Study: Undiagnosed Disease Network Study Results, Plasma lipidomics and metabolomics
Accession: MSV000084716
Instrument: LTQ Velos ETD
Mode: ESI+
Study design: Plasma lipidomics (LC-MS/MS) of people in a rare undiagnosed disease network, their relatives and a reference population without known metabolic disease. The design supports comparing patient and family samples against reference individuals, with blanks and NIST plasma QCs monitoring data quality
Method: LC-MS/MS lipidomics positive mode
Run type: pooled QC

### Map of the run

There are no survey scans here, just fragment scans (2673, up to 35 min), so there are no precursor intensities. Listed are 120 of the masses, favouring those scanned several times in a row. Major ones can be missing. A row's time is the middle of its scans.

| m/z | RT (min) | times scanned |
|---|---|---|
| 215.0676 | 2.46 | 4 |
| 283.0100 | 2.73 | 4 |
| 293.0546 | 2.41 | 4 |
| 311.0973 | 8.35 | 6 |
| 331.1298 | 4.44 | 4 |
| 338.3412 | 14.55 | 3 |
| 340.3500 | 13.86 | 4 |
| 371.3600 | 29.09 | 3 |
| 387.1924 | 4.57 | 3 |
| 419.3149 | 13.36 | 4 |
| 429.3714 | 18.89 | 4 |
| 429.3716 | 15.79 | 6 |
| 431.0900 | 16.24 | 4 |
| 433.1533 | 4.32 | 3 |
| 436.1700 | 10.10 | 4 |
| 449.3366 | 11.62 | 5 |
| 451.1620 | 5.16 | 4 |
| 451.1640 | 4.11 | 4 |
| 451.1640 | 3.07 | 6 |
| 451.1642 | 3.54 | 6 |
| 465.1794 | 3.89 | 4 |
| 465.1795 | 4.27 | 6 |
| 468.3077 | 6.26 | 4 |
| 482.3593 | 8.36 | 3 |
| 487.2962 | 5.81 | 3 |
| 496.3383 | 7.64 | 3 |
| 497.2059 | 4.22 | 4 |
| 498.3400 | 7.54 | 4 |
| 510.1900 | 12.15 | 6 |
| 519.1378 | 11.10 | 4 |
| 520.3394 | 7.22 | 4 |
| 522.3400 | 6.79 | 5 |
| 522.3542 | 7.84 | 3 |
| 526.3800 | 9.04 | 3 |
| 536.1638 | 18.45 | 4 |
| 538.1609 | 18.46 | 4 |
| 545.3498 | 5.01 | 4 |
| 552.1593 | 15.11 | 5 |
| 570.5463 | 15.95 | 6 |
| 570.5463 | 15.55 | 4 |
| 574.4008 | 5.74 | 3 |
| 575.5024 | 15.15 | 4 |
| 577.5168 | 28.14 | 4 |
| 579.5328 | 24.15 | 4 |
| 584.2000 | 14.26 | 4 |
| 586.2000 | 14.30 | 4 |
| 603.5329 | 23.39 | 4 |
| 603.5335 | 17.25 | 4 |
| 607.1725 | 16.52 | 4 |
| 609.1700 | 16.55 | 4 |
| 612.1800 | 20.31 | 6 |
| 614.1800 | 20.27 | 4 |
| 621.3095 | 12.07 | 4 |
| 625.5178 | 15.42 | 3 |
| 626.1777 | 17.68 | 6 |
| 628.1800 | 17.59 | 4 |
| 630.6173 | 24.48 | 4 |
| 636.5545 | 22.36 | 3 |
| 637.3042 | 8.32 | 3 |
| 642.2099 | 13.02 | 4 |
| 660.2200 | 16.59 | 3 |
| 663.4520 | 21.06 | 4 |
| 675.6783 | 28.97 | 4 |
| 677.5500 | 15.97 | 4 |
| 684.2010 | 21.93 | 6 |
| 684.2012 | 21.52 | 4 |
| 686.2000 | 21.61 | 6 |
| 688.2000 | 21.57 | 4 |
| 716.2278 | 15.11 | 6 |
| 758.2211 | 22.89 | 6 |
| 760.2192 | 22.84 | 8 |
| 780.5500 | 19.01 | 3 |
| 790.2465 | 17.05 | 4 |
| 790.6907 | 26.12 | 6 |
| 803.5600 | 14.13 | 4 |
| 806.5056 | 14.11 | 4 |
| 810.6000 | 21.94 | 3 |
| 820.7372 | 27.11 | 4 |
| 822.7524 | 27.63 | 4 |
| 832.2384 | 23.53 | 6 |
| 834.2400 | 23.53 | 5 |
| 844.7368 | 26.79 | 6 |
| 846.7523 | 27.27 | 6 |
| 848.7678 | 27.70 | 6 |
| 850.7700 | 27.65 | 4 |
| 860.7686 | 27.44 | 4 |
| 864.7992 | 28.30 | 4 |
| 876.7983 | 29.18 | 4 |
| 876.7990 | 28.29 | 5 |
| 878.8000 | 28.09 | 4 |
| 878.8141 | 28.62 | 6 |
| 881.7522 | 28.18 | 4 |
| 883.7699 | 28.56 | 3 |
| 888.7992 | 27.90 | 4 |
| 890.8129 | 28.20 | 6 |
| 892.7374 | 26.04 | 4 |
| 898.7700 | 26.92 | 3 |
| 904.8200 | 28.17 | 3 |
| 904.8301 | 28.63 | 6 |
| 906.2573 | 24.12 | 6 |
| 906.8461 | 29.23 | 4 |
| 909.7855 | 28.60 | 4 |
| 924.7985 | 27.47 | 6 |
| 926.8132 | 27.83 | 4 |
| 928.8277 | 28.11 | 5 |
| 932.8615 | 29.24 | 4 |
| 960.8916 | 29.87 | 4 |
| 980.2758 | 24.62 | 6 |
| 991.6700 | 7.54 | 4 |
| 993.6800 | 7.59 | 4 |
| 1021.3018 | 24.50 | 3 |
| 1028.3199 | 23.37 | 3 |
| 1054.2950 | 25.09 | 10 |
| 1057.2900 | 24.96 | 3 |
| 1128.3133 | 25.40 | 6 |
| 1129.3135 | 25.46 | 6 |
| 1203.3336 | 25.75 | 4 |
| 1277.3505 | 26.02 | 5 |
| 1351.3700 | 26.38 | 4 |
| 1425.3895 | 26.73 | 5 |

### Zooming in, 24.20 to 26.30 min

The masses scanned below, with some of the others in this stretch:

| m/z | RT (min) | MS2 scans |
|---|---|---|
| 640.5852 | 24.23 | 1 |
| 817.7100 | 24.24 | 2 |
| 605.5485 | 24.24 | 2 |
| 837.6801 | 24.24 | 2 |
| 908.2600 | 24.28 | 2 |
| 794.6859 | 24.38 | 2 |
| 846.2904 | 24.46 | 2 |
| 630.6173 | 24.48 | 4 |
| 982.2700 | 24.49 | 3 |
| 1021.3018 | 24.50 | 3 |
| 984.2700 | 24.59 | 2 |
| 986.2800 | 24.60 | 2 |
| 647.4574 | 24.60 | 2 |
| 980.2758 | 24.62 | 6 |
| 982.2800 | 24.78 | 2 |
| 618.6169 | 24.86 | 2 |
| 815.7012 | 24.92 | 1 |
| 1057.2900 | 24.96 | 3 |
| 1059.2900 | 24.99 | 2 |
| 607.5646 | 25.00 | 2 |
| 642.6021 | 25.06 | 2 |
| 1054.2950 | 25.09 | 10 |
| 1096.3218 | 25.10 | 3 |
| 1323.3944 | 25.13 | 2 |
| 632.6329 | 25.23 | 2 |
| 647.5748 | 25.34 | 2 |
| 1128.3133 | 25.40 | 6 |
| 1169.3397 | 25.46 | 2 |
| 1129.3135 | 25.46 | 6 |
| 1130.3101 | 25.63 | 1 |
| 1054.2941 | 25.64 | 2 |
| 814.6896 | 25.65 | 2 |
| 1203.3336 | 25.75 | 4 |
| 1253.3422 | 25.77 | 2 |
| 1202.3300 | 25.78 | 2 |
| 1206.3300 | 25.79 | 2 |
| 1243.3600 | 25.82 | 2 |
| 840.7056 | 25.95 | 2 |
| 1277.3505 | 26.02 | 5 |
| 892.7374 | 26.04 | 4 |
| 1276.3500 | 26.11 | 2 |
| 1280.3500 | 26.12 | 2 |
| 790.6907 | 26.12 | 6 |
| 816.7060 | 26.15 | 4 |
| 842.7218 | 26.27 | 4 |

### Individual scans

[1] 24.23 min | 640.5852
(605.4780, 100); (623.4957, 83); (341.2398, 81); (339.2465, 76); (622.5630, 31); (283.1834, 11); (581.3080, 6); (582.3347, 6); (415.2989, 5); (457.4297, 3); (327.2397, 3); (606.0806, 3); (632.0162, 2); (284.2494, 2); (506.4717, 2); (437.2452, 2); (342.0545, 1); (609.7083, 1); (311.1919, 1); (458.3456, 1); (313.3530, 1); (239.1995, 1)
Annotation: Ion formula probably C39H78NO5+. A better scan would help confirm this. Some main peaks are unassigned, so the spectrum may be mixed.

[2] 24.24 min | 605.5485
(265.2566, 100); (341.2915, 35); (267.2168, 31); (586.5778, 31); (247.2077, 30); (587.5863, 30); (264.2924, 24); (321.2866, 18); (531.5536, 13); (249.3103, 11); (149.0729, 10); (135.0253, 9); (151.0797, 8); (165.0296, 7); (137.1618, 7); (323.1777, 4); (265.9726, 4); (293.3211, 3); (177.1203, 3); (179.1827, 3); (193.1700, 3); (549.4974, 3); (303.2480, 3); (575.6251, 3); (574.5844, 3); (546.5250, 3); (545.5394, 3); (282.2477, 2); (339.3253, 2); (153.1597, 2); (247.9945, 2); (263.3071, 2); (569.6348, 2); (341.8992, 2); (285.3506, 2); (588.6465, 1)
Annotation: Ion formula probably C39H73O4+. Some main peaks are unassigned, so the spectrum may be mixed.

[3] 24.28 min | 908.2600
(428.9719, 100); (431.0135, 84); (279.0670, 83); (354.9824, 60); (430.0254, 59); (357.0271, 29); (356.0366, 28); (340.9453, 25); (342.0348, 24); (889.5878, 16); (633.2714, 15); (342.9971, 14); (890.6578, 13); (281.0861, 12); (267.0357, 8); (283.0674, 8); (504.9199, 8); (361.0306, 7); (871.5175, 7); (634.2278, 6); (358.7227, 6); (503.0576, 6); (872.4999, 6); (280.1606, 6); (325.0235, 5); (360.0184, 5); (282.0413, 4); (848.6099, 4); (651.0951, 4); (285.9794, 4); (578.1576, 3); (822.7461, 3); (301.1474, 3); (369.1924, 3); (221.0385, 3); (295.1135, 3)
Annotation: Reads as siloxane background ion. A better scan would help confirm this. Estimated probability 0.93.

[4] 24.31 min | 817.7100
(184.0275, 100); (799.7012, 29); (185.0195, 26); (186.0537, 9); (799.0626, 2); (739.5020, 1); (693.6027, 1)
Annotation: A weak lead: SM 42:0;O2, C47H97N2O6P, [M+H]+. A better scan would help confirm this. Estimated probability 0.60.

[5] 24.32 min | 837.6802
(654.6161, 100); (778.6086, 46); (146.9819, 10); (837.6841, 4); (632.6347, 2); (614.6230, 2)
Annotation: Likely the lipid SM 42:1;O2 (C47H95N2O6P, [M+Na]+). Estimated probability 0.83.
Peak formulas, by exact mass: m/z 146.9819 C2H5NaO4P+; m/z 778.6086 C44H86NNaO6P+ (loss of C3H9N); m/z 837.6841 C47H95N2NaO6P+ precursor

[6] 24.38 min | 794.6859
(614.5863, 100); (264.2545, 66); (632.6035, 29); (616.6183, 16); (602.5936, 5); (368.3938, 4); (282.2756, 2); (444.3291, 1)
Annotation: The ion is C48H92NO7+. A better scan would help confirm this.

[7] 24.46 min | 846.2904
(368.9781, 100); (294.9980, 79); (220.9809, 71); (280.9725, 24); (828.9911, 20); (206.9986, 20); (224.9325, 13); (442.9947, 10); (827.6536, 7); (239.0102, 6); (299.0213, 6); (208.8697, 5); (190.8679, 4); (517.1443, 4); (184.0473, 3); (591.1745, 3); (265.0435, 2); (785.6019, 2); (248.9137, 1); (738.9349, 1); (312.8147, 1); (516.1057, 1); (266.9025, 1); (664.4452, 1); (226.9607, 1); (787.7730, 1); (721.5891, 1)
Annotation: Reads as siloxane background ion. A better scan would help confirm this. Estimated probability 0.93.

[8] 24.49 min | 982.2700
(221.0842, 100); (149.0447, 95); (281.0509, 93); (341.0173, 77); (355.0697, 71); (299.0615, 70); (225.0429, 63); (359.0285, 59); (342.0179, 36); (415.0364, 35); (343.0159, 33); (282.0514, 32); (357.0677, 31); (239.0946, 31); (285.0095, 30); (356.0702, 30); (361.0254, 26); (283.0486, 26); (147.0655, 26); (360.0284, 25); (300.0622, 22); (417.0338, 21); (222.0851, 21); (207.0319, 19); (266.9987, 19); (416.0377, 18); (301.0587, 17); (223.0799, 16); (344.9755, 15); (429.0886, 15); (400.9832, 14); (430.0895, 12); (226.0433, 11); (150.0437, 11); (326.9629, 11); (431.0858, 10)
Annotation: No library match. No confident formula. Fragments with one fitting formula: 149.0447 C5H9O5+, 147.0655 C6H11O4+.

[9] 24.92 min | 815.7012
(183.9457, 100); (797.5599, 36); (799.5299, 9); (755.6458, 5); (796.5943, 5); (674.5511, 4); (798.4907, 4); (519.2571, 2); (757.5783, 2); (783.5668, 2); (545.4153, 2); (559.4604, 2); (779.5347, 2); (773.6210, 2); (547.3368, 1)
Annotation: Ion formula probably C47H96N2O6P+. A better scan would help confirm this. Some main peaks are unassigned, so the spectrum may be mixed.

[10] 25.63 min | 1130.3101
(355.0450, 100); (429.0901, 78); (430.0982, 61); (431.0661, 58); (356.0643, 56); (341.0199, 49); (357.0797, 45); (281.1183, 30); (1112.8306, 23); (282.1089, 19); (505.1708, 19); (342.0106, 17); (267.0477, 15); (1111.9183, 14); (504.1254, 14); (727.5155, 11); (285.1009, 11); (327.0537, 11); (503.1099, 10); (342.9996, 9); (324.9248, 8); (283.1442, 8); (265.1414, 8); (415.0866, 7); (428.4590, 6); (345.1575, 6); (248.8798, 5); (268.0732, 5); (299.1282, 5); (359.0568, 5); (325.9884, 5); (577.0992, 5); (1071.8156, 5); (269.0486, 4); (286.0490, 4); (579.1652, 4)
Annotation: Reads as siloxane background ion. A better scan would help confirm this. Estimated probability 0.93.

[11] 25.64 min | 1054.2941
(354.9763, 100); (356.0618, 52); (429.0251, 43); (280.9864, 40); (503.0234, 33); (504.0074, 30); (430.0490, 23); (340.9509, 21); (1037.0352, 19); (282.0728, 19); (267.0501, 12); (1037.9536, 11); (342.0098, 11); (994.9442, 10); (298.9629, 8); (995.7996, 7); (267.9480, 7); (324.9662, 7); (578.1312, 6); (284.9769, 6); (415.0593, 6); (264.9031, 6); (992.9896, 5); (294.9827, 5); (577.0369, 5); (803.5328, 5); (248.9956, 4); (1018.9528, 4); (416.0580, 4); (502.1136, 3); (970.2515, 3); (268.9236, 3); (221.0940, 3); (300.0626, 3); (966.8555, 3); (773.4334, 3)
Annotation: Reads as siloxane background ion. A better scan would help confirm this. Estimated probability 0.93.

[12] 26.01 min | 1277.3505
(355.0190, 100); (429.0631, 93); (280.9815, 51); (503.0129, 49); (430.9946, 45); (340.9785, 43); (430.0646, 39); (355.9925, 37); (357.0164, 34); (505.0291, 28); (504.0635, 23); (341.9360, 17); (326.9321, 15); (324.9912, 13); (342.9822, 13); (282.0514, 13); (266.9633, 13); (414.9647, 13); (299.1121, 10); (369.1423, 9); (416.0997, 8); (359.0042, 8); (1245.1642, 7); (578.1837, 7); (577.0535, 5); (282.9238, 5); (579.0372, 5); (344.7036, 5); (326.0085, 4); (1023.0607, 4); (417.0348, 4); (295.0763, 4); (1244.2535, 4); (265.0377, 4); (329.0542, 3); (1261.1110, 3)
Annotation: Reads as siloxane background ion. A better scan would help confirm this. Estimated probability 0.93.

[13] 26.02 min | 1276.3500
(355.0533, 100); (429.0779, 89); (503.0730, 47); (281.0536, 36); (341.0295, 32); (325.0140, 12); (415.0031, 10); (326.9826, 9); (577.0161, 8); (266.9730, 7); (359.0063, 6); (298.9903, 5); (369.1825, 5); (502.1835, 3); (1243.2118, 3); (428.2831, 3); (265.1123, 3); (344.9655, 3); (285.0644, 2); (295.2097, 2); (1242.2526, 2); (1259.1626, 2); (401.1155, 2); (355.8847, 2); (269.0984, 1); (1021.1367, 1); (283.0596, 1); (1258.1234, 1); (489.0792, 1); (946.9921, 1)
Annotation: Reads as siloxane background ion. A better scan would help confirm this. Estimated probability 0.93.

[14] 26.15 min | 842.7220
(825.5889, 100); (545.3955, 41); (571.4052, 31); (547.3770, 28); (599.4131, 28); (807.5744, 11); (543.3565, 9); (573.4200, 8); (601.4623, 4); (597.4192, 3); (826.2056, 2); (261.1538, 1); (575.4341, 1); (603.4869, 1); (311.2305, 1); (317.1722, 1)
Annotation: The ion is C53H96NO6+. A better scan would help confirm this. Some main peaks are unassigned, so the spectrum may be mixed.

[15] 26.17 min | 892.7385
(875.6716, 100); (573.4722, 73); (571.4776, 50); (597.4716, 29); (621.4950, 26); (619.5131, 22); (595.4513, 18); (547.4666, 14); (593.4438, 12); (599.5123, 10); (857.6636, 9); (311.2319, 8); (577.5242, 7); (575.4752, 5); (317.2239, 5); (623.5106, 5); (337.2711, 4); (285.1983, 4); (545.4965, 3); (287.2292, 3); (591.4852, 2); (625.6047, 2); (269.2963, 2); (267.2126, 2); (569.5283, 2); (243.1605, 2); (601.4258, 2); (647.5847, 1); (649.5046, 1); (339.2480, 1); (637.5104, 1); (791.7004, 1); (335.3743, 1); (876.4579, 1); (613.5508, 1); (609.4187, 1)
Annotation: Ion formula probably C57H98NO6+.

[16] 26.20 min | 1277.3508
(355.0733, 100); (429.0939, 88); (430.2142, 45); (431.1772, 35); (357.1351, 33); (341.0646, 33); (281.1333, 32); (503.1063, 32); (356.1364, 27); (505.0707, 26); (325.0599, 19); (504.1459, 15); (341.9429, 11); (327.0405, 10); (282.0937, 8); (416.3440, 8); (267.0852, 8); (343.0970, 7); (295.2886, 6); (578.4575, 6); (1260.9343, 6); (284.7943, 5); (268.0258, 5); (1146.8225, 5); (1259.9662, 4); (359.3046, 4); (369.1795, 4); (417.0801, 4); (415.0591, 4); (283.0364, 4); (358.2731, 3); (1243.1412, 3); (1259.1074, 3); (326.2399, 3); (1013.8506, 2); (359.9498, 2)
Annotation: Reads as siloxane background ion. A better scan would help confirm this. Estimated probability 0.93.

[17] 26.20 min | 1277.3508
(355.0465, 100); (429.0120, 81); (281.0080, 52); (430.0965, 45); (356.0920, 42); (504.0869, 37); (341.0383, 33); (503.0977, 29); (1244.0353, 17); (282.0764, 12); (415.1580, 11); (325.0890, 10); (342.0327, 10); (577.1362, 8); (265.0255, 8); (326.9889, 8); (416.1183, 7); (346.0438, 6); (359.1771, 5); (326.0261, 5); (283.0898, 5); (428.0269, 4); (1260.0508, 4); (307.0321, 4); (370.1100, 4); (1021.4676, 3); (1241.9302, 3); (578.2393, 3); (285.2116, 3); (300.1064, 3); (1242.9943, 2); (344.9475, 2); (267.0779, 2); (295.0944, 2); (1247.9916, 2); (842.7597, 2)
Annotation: Reads as siloxane background ion. A better scan would help confirm this. Estimated probability 0.93.

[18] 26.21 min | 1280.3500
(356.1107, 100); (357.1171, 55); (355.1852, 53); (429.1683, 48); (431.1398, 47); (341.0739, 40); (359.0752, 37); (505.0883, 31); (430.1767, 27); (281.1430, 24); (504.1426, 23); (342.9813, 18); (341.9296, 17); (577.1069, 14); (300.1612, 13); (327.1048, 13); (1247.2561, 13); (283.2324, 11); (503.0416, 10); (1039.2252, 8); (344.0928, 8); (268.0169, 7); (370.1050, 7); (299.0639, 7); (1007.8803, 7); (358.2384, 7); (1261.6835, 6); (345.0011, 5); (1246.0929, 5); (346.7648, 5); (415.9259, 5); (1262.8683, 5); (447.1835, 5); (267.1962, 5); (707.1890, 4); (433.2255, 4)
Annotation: Reads as siloxane background ion. A better scan would help confirm this. Estimated probability 0.93.

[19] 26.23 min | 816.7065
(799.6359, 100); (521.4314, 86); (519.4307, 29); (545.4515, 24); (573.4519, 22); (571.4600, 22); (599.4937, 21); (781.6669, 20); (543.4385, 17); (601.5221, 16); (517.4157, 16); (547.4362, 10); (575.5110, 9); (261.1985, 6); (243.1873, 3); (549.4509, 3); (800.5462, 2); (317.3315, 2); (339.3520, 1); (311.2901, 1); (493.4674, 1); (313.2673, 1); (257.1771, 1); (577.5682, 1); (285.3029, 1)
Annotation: Ion formula probably C51H94NO6+.

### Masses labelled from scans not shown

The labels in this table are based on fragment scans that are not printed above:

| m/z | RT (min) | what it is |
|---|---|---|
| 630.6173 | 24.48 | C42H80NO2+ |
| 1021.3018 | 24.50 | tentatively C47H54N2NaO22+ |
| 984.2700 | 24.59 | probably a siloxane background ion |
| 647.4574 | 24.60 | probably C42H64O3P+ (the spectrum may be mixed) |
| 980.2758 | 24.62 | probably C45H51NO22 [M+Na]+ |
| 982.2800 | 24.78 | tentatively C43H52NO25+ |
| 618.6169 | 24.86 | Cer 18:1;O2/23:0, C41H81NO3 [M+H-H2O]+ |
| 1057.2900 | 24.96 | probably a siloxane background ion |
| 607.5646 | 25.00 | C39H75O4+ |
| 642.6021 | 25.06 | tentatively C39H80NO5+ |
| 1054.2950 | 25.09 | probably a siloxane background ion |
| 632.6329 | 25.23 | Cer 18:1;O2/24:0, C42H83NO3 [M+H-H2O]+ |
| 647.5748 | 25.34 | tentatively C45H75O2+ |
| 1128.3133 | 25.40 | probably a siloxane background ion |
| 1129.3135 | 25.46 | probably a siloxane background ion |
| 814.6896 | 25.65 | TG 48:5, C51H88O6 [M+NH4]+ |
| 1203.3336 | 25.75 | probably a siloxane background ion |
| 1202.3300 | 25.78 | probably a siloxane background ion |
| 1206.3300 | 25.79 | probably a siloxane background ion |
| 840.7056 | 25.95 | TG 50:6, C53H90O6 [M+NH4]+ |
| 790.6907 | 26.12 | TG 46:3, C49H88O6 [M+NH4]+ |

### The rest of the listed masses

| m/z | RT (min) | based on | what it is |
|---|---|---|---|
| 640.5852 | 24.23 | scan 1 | tentatively C39H78NO5+ (the spectrum may be mixed) |
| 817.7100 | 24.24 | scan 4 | tentatively SM 42:0;O2, C47H97N2O6P [M+H]+ |
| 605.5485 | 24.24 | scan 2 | tentatively C39H73O4+ (the spectrum may be mixed) |
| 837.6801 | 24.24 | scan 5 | likely SM 42:1;O2, C47H95N2O6P [M+Na]+ |
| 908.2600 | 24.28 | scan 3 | probably a siloxane background ion |
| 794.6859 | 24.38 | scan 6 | probably C48H92NO7+ |
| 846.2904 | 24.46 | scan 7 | probably a siloxane background ion |
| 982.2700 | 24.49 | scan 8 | unassigned |
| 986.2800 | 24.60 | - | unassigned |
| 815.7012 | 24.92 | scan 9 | tentatively C47H96N2O6P+ (the spectrum may be mixed) |
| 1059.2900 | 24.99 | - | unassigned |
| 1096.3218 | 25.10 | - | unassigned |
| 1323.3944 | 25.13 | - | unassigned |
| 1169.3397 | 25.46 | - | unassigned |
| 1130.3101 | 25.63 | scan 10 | probably a siloxane background ion |
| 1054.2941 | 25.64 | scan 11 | probably a siloxane background ion |
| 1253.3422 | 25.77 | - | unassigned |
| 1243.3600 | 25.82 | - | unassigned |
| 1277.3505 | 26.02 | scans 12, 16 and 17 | probably a siloxane background ion |
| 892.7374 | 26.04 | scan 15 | tentatively C57H98NO6+ |
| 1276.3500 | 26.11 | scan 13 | probably a siloxane background ion |
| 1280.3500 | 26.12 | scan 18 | probably a siloxane background ion |
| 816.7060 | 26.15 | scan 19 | tentatively C51H94NO6+ |
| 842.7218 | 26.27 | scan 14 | probably C53H96NO6+ (the spectrum may be mixed) |